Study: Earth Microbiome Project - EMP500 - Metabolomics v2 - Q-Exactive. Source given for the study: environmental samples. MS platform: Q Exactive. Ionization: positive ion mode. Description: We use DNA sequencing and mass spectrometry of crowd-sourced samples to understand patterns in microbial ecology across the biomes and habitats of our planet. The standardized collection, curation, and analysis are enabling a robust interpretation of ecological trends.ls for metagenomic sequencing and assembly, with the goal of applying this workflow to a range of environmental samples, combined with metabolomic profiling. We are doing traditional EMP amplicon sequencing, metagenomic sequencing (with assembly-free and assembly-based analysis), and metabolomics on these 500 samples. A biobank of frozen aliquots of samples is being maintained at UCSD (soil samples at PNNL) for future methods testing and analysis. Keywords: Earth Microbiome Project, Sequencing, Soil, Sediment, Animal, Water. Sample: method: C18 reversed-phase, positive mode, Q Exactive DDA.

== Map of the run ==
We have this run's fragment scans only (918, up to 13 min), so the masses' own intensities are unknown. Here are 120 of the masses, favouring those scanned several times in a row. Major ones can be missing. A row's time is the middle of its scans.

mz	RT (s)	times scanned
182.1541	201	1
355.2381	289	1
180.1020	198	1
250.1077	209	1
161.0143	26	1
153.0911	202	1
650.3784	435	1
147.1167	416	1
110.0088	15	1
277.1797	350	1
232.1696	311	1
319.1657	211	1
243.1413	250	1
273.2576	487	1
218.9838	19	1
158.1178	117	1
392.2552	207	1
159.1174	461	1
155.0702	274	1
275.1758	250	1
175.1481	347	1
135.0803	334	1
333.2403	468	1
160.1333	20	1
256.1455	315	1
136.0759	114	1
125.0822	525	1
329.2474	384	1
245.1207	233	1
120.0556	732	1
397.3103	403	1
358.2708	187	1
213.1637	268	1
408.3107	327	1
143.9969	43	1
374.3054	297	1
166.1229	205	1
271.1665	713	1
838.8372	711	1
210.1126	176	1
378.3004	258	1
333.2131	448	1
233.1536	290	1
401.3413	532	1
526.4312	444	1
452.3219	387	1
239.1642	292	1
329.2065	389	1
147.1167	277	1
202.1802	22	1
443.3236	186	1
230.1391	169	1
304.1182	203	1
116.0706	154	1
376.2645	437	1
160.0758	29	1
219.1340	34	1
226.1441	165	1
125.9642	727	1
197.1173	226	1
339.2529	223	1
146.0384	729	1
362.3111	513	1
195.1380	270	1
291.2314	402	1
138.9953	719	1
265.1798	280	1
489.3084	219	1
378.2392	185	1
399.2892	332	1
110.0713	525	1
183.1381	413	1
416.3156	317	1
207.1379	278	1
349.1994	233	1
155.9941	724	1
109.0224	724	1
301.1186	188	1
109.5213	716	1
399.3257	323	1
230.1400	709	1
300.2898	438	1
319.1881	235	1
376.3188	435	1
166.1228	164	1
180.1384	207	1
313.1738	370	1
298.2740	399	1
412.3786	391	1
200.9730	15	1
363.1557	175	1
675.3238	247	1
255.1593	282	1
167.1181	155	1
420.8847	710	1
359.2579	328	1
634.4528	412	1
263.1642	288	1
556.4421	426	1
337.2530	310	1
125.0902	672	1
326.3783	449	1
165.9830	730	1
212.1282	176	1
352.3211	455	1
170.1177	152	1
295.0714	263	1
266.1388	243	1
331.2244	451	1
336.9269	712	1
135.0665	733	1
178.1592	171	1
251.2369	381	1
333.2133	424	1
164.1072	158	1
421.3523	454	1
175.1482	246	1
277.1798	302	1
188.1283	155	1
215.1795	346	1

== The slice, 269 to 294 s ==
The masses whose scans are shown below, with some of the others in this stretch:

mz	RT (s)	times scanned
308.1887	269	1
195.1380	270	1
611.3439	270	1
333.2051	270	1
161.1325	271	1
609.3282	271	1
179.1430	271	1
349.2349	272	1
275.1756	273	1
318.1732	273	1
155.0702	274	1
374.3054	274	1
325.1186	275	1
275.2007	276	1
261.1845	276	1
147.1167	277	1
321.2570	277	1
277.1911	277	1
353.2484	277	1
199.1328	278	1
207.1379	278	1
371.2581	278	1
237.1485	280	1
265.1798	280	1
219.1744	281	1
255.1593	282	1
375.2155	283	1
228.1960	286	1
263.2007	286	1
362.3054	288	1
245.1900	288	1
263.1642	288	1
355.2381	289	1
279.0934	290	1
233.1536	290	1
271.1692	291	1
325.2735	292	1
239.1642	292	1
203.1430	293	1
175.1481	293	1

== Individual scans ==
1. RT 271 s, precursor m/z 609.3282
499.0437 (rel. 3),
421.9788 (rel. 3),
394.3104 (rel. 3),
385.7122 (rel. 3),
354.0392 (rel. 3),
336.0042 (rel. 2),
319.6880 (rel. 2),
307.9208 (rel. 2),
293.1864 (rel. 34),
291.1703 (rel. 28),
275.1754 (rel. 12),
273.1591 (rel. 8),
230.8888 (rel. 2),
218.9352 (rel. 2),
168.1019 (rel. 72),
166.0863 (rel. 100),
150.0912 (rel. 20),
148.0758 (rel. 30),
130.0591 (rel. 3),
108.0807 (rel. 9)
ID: Composition C33H45N4O7+; not identified further.
Peak formulas, by exact mass: 108.0807 = C7H10N+ | 148.0758 = C9H10NO+ | 150.0912 = C9H12NO+ | 166.0863 = C9H12NO2+ | 168.1019 = C9H14NO2+ | 273.1591 = C16H21N2O2+ | 275.1754 = C16H23N2O2+ | 291.1703 = C16H23N2O3+ | 293.1864 = C16H25N2O3+

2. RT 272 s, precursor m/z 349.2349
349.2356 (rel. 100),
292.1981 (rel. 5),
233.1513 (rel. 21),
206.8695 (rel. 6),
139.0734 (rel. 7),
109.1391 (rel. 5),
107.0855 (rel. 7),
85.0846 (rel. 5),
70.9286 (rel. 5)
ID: Ion formula probably C19H34NaO4+.
Chance of each structure for C19H34O4 [M+Na]+: 17% 1,5-bis(oxolan-2-yl)pentan-3-yl hexanoate, CCCCCC(=O)OC(CCC1CCCO1)CCC1CCCO1 | 3% CCC(C)(C)C(=O)OC1(CC(C)OC(=O)C(C)(C)C)CCCC1 | 80% something else
Peak formulas, by exact mass: 107.0855 = C8H11+ | 139.0734 = C6H12NaO2+ | 233.1513 = C13H22NaO2+ | 349.2356 = precursor

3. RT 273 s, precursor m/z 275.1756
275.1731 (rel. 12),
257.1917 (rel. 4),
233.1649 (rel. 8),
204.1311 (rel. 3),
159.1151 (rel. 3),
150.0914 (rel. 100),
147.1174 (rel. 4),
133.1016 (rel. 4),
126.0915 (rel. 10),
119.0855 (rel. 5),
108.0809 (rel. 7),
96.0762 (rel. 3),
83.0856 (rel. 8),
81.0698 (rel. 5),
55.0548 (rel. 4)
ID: Ion formula probably C16H23N2O2+.
Peak formulas, by exact mass: 55.0548 = C4H7+ | 81.0698 = C6H9+ | 83.0856 = C6H11+ | 108.0809 = C7H10N+ | 119.0855 = C9H11+ | 126.0915 = C7H12NO+ | 147.1174 = C11H15+ | 150.0914 = C9H12NO+ | 233.1649 = C14H21N2O+ loss of C2H2O | 275.1731 = precursor

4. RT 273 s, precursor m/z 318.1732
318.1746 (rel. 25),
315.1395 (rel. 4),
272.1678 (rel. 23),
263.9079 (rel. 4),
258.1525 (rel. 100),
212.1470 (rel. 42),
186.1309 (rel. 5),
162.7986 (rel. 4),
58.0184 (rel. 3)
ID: C15H28NO4S+; most likely C15H27NO4S as [M+H]+. No structure assigned. Class: Carboxylic acids and derivatives.
Peak formulas, by exact mass: 186.1309 = C10H20NS+ | 212.1470 = C12H22NS+ | 258.1525 = C13H24NO2S+ loss of C2H4O2 | 272.1678 = C14H26NO2S+ loss of CH2O2 | 318.1746 = precursor

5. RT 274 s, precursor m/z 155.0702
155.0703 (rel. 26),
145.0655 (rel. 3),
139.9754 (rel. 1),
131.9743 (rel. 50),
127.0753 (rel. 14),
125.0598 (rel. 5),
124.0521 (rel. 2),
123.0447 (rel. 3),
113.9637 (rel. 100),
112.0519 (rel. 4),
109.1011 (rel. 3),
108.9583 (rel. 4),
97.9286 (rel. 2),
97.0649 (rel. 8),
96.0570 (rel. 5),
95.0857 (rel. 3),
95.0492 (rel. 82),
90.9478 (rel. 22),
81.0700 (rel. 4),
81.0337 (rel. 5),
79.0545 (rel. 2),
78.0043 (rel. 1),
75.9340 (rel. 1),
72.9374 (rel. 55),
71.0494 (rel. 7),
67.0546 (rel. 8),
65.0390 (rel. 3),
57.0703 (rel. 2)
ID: Composition C8H11O3+; not identified further. Much of the strong signal is not assigned to this ion.

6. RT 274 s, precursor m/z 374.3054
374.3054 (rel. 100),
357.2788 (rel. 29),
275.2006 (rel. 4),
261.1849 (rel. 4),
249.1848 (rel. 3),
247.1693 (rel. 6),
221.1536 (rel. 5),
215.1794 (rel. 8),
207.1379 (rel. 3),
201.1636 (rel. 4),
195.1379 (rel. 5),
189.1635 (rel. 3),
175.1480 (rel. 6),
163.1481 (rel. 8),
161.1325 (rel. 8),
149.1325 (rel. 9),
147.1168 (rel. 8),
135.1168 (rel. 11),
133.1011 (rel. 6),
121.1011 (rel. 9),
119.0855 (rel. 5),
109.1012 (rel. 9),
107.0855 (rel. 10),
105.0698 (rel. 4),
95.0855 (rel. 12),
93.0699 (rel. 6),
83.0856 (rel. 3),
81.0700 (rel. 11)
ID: Composition C24H40NO2+; not identified further.
Peak formulas, by exact mass: 81.0700 = C6H9+ | 83.0856 = C6H11+ | 93.0699 = C7H9+ | 95.0855 = C7H11+ | 105.0698 = C8H9+ | 107.0855 = C8H11+ | 109.1012 = C8H13+ | 119.0855 = C9H11+ | 121.1011 = C9H13+ | 133.1011 = C10H13+ | 135.1168 = C10H15+ | 147.1168 = C11H15+ | 149.1325 = C11H17+ | 161.1325 = C12H17+ | 163.1481 = C12H19+ | 175.1480 = C13H19+ | 189.1635 = C14H21+ | 195.1379 = C12H19O2+ | 201.1636 = C15H21+ | 207.1379 = C13H19O2+ | 215.1794 = C16H23+ | 221.1536 = C14H21O2+ | 247.1693 = C16H23O2+ | 249.1848 = C16H25O2+ | 261.1849 = C17H25O2+ | 275.2006 = C18H27O2+ loss of C6H13N | 357.2788 = C24H37O2+ loss of NH3 | 374.3054 = precursor

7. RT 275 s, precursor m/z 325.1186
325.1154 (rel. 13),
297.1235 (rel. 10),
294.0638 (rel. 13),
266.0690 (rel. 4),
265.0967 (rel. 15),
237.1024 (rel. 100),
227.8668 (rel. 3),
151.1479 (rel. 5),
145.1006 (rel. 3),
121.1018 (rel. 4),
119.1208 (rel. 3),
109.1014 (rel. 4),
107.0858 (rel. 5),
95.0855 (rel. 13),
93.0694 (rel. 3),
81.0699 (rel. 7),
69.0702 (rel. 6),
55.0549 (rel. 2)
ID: Ion formula probably C18H17N2O4+.
Peak formulas, by exact mass: 69.0702 = C5H9+ | 81.0699 = C6H9+ | 95.0855 = C7H11+ | 107.0858 = C8H11+ | 237.1024 = C15H13N2O+ loss of C3H4O3 | 265.0967 = C16H13N2O2+ loss of C2H4O2 | 297.1235 = C17H17N2O3+ loss of CO | 325.1154 = precursor

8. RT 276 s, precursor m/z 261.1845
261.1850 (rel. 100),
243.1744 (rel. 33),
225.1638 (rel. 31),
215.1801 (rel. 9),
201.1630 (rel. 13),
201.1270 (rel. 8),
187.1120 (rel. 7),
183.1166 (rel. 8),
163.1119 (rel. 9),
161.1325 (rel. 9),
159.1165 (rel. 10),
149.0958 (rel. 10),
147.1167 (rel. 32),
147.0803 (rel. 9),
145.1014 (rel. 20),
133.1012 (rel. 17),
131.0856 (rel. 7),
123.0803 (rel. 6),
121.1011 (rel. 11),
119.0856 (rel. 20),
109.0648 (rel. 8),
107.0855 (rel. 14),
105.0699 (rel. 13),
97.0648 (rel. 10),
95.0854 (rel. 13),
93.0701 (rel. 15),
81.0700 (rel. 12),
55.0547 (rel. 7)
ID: Composition C17H25O2+; not identified further.
Peak formulas, by exact mass: 55.0547 = C4H7+ | 81.0700 = C6H9+ | 93.0701 = C7H9+ | 95.0854 = C7H11+ | 97.0648 = C6H9O+ | 105.0699 = C8H9+ | 107.0855 = C8H11+ | 109.0648 = C7H9O+ | 119.0856 = C9H11+ | 121.1011 = C9H13+ | 123.0803 = C8H11O+ | 131.0856 = C10H11+ | 133.1012 = C10H13+ | 145.1014 = C11H13+ | 147.0803 = C10H11O+ | 147.1167 = C11H15+ | 149.0958 = C10H13O+ | 159.1165 = C12H15+ | 161.1325 = C12H17+ | 163.1119 = C11H15O+ loss of C6H10O | 183.1166 = C14H15+ | 187.1120 = C13H15O+ loss of C4H10O | 201.1270 = C14H17O+ loss of C3H8O | 201.1630 = C15H21+ loss of C2H4O2 | 215.1801 = C16H23+ loss of CH2O2 | 225.1638 = C17H21+ loss of 2 H2O | 243.1744 = C17H23O+ loss of H2O | 261.1850 = precursor

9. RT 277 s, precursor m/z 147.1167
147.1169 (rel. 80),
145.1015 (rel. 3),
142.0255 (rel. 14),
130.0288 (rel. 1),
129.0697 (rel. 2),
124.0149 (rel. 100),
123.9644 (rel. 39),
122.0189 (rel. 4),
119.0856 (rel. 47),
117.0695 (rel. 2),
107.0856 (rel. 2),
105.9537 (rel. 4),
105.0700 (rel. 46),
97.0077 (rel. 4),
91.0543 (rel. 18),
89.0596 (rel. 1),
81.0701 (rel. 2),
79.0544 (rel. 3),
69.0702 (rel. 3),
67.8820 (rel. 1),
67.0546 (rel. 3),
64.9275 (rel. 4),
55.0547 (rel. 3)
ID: Composition C11H15+; not identified further.

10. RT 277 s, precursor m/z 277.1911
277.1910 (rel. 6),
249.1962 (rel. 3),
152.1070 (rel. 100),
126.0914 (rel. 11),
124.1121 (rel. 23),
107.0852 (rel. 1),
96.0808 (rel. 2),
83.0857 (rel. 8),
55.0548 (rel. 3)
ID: Ion formula probably C16H25N2O2+.
Peak formulas, by exact mass: 83.0857 = C6H11+ | 124.1121 = C8H14N+ | 126.0914 = C7H12NO+ | 152.1070 = C9H14NO+ | 277.1910 = precursor

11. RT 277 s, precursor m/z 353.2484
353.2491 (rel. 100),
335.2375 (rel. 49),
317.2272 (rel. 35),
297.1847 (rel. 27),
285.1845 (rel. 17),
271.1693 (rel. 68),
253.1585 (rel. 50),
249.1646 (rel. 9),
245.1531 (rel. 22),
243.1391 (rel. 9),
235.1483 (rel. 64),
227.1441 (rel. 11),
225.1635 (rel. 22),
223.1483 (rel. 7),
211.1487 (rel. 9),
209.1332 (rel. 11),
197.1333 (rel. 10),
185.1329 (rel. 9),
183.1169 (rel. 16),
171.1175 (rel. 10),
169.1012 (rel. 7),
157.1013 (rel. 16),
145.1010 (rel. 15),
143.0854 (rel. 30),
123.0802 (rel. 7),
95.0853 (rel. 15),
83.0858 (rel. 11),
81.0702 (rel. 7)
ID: Composition C24H33O2+; not identified further.
Peak formulas, by exact mass: 81.0702 = C6H9+ | 83.0858 = C6H11+ | 95.0853 = C7H11+ | 123.0802 = C8H11O+ | 143.0854 = C11H11+ | 145.1010 = C11H13+ | 157.1013 = C12H13+ | 169.1012 = C13H13+ | 171.1175 = C13H15+ | 183.1169 = C14H15+ | 185.1329 = C14H17+ | 197.1333 = C15H17+ | 209.1332 = C16H17+ | 211.1487 = C16H19+ | 223.1483 = C17H19+ | 225.1635 = C17H21+ | 227.1441 = C16H19O+ | 235.1483 = C18H19+ | 245.1531 = C16H21O2+ | 249.1646 = C19H21+ | 253.1585 = C18H21O+ | 271.1693 = C18H23O2+ loss of C6H10 | 285.1845 = C19H25O2+ loss of C5H8 | 297.1847 = C20H25O2+ loss of C4H8 | 317.2272 = C24H29+ loss of 2 H2O | 335.2375 = C24H31O+ loss of H2O | 353.2491 = precursor

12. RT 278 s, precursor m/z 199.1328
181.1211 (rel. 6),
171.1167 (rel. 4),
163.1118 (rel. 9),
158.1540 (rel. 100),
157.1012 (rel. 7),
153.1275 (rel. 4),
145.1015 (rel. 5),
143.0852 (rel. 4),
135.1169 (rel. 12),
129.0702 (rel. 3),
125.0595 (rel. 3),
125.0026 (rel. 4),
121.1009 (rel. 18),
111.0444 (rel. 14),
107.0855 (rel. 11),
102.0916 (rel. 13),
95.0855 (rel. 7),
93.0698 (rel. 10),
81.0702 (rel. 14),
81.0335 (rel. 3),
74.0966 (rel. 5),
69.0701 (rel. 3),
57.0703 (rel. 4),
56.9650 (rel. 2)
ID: C11H19O3+; most likely C11H18O3 as [M+H]+. No structure assigned. Much of the strong signal is not assigned to this ion.

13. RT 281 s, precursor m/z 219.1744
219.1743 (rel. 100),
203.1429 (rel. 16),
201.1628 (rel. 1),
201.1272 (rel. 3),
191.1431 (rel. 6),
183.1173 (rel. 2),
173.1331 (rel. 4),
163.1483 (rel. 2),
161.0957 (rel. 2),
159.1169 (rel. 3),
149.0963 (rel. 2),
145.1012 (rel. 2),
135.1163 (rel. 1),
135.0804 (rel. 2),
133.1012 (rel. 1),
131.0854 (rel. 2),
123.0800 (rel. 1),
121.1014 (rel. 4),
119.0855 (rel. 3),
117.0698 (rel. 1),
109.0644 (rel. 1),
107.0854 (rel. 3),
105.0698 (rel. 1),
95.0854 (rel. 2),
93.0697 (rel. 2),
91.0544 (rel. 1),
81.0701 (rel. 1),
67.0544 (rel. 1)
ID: Composition C15H23O+; not identified further.
Peak formulas, by exact mass: 67.0544 = C5H7+ | 81.0701 = C6H9+ | 91.0544 = C7H7+ | 93.0697 = C7H9+ | 95.0854 = C7H11+ | 105.0698 = C8H9+ | 107.0854 = C8H11+ | 109.0644 = C7H9O+ | 117.0698 = C9H9+ | 119.0855 = C9H11+ | 121.1014 = C9H13+ loss of C6H10O | 123.0800 = C8H11O+ loss of C7H12 | 131.0854 = C10H11+ loss of C5H12O | 133.1012 = C10H13+ loss of C5H10O | 135.0804 = C9H11O+ loss of C6H12 | 135.1163 = C10H15+ loss of C5H8O | 145.1012 = C11H13+ loss of C4H10O | 149.0963 = C10H13O+ loss of C5H10 | 159.1169 = C12H15+ loss of C3H8O | 161.0957 = C11H13O+ loss of C4H10 | 163.1483 = C12H19+ loss of C3H4O | 173.1331 = C13H17+ loss of C2H6O | 191.1431 = C13H19O+ loss of C2H4 | 203.1429 = C14H19O+ loss of CH4 | 219.1743 = precursor

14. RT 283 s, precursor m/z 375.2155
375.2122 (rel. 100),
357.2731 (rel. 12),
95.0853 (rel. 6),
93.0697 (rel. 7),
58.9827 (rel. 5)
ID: Ion formula probably C20H32NaO5+. This scan alone may not settle the call.

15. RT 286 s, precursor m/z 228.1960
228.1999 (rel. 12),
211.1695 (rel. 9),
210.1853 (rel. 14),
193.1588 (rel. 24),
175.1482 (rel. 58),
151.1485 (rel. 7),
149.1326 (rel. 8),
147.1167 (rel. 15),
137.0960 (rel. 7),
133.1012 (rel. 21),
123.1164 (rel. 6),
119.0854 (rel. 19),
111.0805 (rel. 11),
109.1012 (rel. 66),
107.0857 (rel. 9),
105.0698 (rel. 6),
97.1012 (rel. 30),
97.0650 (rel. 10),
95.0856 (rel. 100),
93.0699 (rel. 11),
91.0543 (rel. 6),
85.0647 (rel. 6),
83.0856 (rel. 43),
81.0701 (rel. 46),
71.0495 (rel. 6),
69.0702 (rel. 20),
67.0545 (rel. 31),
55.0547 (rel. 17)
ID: Composition C13H26NO2+; not identified further. Class: Fatty Acyls.
Peak formulas, by exact mass: 55.0547 = C4H7+ | 67.0545 = C5H7+ | 69.0702 = C5H9+ | 71.0495 = C4H7O+ | 81.0701 = C6H9+ | 83.0856 = C6H11+ | 85.0647 = C5H9O+ | 91.0543 = C7H7+ | 93.0699 = C7H9+ | 95.0856 = C7H11+ | 97.0650 = C6H9O+ | 97.1012 = C7H13+ | 105.0698 = C8H9+ | 107.0857 = C8H11+ | 109.1012 = C8H13+ | 111.0805 = C7H11O+ | 119.0854 = C9H11+ | 123.1164 = C9H15+ | 133.1012 = C10H13+ | 147.1167 = C11H15+ | 149.1326 = C11H17+ | 151.1485 = C11H19+ loss of C2H7NO2 | 175.1482 = C13H19+ loss of 2 H2O + NH3 | 193.1588 = C13H21O+ loss of H2O + NH3 | 210.1853 = C13H24NO+ loss of H2O | 211.1695 = C13H23O2+ loss of NH3

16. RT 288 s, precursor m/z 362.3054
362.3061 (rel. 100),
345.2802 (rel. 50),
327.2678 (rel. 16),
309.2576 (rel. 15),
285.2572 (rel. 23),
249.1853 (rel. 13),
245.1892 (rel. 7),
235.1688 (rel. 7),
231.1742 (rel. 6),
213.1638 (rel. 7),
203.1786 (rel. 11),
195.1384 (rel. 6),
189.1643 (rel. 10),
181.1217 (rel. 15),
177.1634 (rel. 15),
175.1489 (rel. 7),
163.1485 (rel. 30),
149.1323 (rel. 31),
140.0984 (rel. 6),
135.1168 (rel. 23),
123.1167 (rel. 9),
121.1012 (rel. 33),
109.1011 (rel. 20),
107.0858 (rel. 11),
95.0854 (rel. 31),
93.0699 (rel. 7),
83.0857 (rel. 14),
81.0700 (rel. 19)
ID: Composition C23H40NO2+; not identified further.
Peak formulas, by exact mass: 81.0700 = C6H9+ | 83.0857 = C6H11+ | 93.0699 = C7H9+ | 95.0854 = C7H11+ | 107.0858 = C8H11+ | 109.1011 = C8H13+ | 121.1012 = C9H13+ | 123.1167 = C9H15+ | 135.1168 = C10H15+ | 149.1323 = C11H17+ | 163.1485 = C12H19+ | 175.1489 = C13H19+ | 177.1634 = C13H21+ | 181.1217 = C11H17O2+ | 189.1643 = C14H21+ | 195.1384 = C12H19O2+ | 203.1786 = C15H23+ | 231.1742 = C16H23O+ | 235.1688 = C15H23O2+ | 245.1892 = C17H25O+ | 249.1853 = C16H25O2+ | 285.2572 = C21H33+ loss of C2H7NO2 | 309.2576 = C23H33+ loss of 2 H2O + NH3 | 327.2678 = C23H35O+ loss of H2O + NH3 | 362.3061 = precursor

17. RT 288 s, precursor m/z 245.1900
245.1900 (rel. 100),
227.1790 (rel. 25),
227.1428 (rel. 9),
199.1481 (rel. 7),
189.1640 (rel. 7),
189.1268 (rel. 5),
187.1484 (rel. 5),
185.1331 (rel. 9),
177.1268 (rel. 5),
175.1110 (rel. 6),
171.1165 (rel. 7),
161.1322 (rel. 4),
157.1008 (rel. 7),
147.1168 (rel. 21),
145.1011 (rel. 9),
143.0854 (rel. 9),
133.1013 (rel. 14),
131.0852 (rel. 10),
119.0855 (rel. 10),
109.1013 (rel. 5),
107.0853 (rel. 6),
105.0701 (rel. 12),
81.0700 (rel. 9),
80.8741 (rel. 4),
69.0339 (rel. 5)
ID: Composition C17H25O+; not identified further.
Peak formulas, by exact mass: 69.0339 = C4H5O+ | 81.0700 = C6H9+ | 105.0701 = C8H9+ | 107.0853 = C8H11+ | 109.1013 = C8H13+ | 119.0855 = C9H11+ | 131.0852 = C10H11+ | 133.1013 = C10H13+ | 143.0854 = C11H11+ | 145.1011 = C11H13+ | 147.1168 = C11H15+ loss of C6H10O | 157.1008 = C12H13+ loss of C5H12O | 161.1322 = C12H17+ loss of C5H8O | 171.1165 = C13H15+ loss of C4H10O | 175.1110 = C12H15O+ loss of C5H10 | 177.1268 = C12H17O+ loss of C5H8 | 185.1331 = C14H17+ loss of C3H8O | 187.1484 = C14H19+ loss of C3H6O | 189.1268 = C13H17O+ loss of C4H8 | 189.1640 = C14H21+ loss of C3H4O | 199.1481 = C15H19+ loss of C2H6O | 227.1790 = C17H23+ loss of H2O | 245.1900 = precursor

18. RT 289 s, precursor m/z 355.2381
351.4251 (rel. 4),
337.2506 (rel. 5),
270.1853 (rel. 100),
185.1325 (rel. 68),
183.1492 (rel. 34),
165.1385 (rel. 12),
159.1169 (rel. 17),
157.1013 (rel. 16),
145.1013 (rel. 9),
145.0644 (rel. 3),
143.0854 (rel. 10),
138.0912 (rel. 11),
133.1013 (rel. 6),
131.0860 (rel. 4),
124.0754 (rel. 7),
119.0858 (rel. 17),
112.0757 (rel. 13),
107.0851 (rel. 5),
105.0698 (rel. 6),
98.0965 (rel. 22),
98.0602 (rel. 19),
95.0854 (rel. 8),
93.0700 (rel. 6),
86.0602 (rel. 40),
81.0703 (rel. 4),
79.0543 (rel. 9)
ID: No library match. Formula candidates: C22H31N2O2+ 0.83. Top candidate: [M+H]+ of C22H30N2O2. If C22H31N2O2+: fragments: 270.1853 C18H24NO+, 185.1325 C14H17+, 183.1492 C10H19N2O+, 165.1385 C10H17N2+, 159.1169 C12H15+, 157.1013 C12H13+, 145.1013 C11H13+, 143.0854 C11H11+, 138.0912 C8H12NO+, 133.1013 C10H13+, 131.0860 C10H11+, 124.0754 C7H10NO+, 119.0858 C9H11+, 112.0757 C6H10NO+, 107.0851 C8H11+, 105.0698 C8H9+, 98.0965 C6H12N+, 98.0602 C5H8NO+, 95.0854 C7H11+, 93.0700 C7H9+, 86.0602 C4H8NO+, 81.0703 C6H9+, 79.0543 C6H7+.

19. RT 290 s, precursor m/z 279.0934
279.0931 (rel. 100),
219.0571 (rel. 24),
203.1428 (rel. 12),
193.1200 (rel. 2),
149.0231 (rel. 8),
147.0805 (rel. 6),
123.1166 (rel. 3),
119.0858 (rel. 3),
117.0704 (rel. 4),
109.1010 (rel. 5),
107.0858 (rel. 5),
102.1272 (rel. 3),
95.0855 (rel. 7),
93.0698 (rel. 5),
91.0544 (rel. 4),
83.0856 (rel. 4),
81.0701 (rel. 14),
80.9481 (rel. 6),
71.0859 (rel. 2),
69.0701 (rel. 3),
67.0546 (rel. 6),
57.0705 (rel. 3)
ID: Ion formula probably C18H16OP+. This scan alone may not settle the call.

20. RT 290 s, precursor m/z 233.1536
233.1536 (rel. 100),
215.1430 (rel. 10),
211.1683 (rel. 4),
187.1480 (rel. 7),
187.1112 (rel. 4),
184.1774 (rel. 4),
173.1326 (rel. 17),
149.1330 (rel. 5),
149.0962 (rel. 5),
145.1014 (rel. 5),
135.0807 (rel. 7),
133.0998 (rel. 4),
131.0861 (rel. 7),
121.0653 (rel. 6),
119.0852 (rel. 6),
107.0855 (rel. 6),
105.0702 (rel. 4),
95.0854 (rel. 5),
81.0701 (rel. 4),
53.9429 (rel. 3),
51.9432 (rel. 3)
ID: Composition C15H21O2+; not identified further.
Peak formulas, by exact mass: 81.0701 = C6H9+ | 95.0854 = C7H11+ | 105.0702 = C8H9+ | 107.0855 = C8H11+ | 119.0852 = C9H11+ | 121.0653 = C8H9O+ | 131.0861 = C10H11+ | 135.0807 = C9H11O+ loss of C6H10O | 145.1014 = C11H13+ loss of C4H8O2 | 149.0962 = C10H13O+ loss of C5H8O | 149.1330 = C11H17+ loss of C4H4O2 | 173.1326 = C13H17+ loss of C2H4O2 | 187.1112 = C13H15O+ loss of C2H6O | 187.1480 = C14H19+ loss of CH2O2 | 215.1430 = C15H19O+ loss of H2O | 233.1536 = precursor

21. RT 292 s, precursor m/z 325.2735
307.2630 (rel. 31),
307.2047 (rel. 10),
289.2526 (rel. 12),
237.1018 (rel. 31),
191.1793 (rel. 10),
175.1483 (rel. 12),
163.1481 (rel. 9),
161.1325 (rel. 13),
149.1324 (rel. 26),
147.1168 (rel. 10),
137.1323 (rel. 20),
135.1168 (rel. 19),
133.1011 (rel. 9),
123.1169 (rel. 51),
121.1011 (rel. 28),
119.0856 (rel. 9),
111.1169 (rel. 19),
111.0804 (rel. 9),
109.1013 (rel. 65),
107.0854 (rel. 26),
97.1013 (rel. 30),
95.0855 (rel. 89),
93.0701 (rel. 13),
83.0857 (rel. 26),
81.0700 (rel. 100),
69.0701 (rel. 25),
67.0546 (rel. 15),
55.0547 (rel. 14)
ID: Level 3: related to FA 20:2, with +O (+15.9949 Da). Formula C20H36O3, [M+H]+. Suggests an extra oxygen (hydroxylated or oxidized form). The formula is firmer than the structure.
Peak formulas, by exact mass: 67.0546 = C5H7+ | 81.0700 = C6H9+ | 83.0857 = C6H11+ | 93.0701 = C7H9+ | 95.0855 = C7H11+ | 97.1013 = C7H13+ | 107.0854 = C8H11+ | 109.1013 = C8H13+ | 111.0804 = C7H11O+ | 111.1169 = C8H15+ | 119.0856 = C9H11+ | 121.1011 = C9H13+ | 123.1169 = C9H15+ | 133.1011 = C10H13+ | 135.1168 = C10H15+ | 137.1323 = C10H17+ | 147.1168 = C11H15+ | 149.1324 = C11H17+ | 161.1325 = C12H17+ | 163.1481 = C12H19+ | 175.1483 = C13H19+ | 191.1793 = C14H23+ | 289.2526 = C20H33O+ loss of 2 H2O | 307.2630 = C20H35O2+ loss of H2O

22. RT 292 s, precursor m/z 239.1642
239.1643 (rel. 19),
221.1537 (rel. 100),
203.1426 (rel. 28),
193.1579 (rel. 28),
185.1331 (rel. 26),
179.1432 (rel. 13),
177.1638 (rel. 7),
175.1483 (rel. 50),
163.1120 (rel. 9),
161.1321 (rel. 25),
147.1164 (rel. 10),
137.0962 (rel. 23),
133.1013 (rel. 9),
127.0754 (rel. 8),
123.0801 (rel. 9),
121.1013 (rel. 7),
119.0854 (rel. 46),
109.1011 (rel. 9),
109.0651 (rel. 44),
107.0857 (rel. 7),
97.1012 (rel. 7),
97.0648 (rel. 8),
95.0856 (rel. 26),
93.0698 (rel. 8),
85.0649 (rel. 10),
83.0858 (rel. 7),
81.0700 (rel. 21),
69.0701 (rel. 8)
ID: Composition C14H23O3+; not identified further.
Peak formulas, by exact mass: 69.0701 = C5H9+ | 81.0700 = C6H9+ | 83.0858 = C6H11+ | 85.0649 = C5H9O+ | 93.0698 = C7H9+ | 95.0856 = C7H11+ | 97.0648 = C6H9O+ | 97.1012 = C7H13+ | 107.0857 = C8H11+ | 109.0651 = C7H9O+ | 109.1011 = C8H13+ | 119.0854 = C9H11+ | 121.1013 = C9H13+ | 123.0801 = C8H11O+ | 127.0754 = C7H11O2+ | 133.1013 = C10H13+ | 137.0962 = C9H13O+ | 147.1164 = C11H15+ loss of C3H8O3 | 161.1321 = C12H17+ loss of C2H6O3 | 163.1120 = C11H15O+ loss of C3H8O2 | 175.1483 = C13H19+ loss of CH2O2 + H2O | 177.1638 = C13H21+ loss of CH2O3 | 179.1432 = C12H19O+ loss of C2H4O2 | 185.1331 = C14H17+ loss of 3 H2O | 193.1579 = C13H21O+ loss of CH2O2 | 203.1426 = C14H19O+ loss of 2 H2O | 221.1537 = C14H21O2+ loss of H2O | 239.1643 = precursor

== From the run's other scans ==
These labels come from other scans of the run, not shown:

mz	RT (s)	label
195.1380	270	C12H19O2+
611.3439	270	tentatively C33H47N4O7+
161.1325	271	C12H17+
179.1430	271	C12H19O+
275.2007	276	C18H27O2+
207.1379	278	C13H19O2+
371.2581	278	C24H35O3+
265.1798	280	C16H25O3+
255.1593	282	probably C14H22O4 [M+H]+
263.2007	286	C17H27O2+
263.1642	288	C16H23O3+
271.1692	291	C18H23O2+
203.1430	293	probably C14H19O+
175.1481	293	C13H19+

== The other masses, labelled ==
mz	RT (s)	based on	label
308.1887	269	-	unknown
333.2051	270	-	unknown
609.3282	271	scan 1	C33H45N4O7+
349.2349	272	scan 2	tentatively C19H34NaO4+
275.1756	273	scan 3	tentatively C16H23N2O2+
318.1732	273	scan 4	probably C15H27NO4S [M+H]+
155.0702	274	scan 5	probably C8H11O3+ (the spectrum may be mixed)
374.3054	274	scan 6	C24H40NO2+
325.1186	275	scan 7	tentatively C18H17N2O4+
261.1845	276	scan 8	C17H25O2+
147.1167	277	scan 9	probably C11H15+
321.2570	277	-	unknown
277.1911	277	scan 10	tentatively C16H25N2O2+
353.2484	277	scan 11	C24H33O2+
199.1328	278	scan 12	probably C11H18O3 [M+H]+ (the spectrum may be mixed)
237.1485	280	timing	probably [M+H-H2O]+ of the molecule that gives 255.1593 (C14H22O4)
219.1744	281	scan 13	C15H23O+
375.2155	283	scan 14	tentatively C20H32NaO5+
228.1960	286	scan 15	C13H26NO2+
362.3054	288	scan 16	C23H40NO2+
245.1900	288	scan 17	C17H25O+
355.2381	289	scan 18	unknown
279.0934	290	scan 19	tentatively C18H16OP+
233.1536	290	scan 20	C15H21O2+
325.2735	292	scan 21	probably C20H36O3 [M+H]+
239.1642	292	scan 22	C14H23O3+

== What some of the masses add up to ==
- At 282 s, 2 masses probably come from one molecule, C14H22O4: 255.1593 [M+H]+ and 237.1485 [M+H-H2O]+.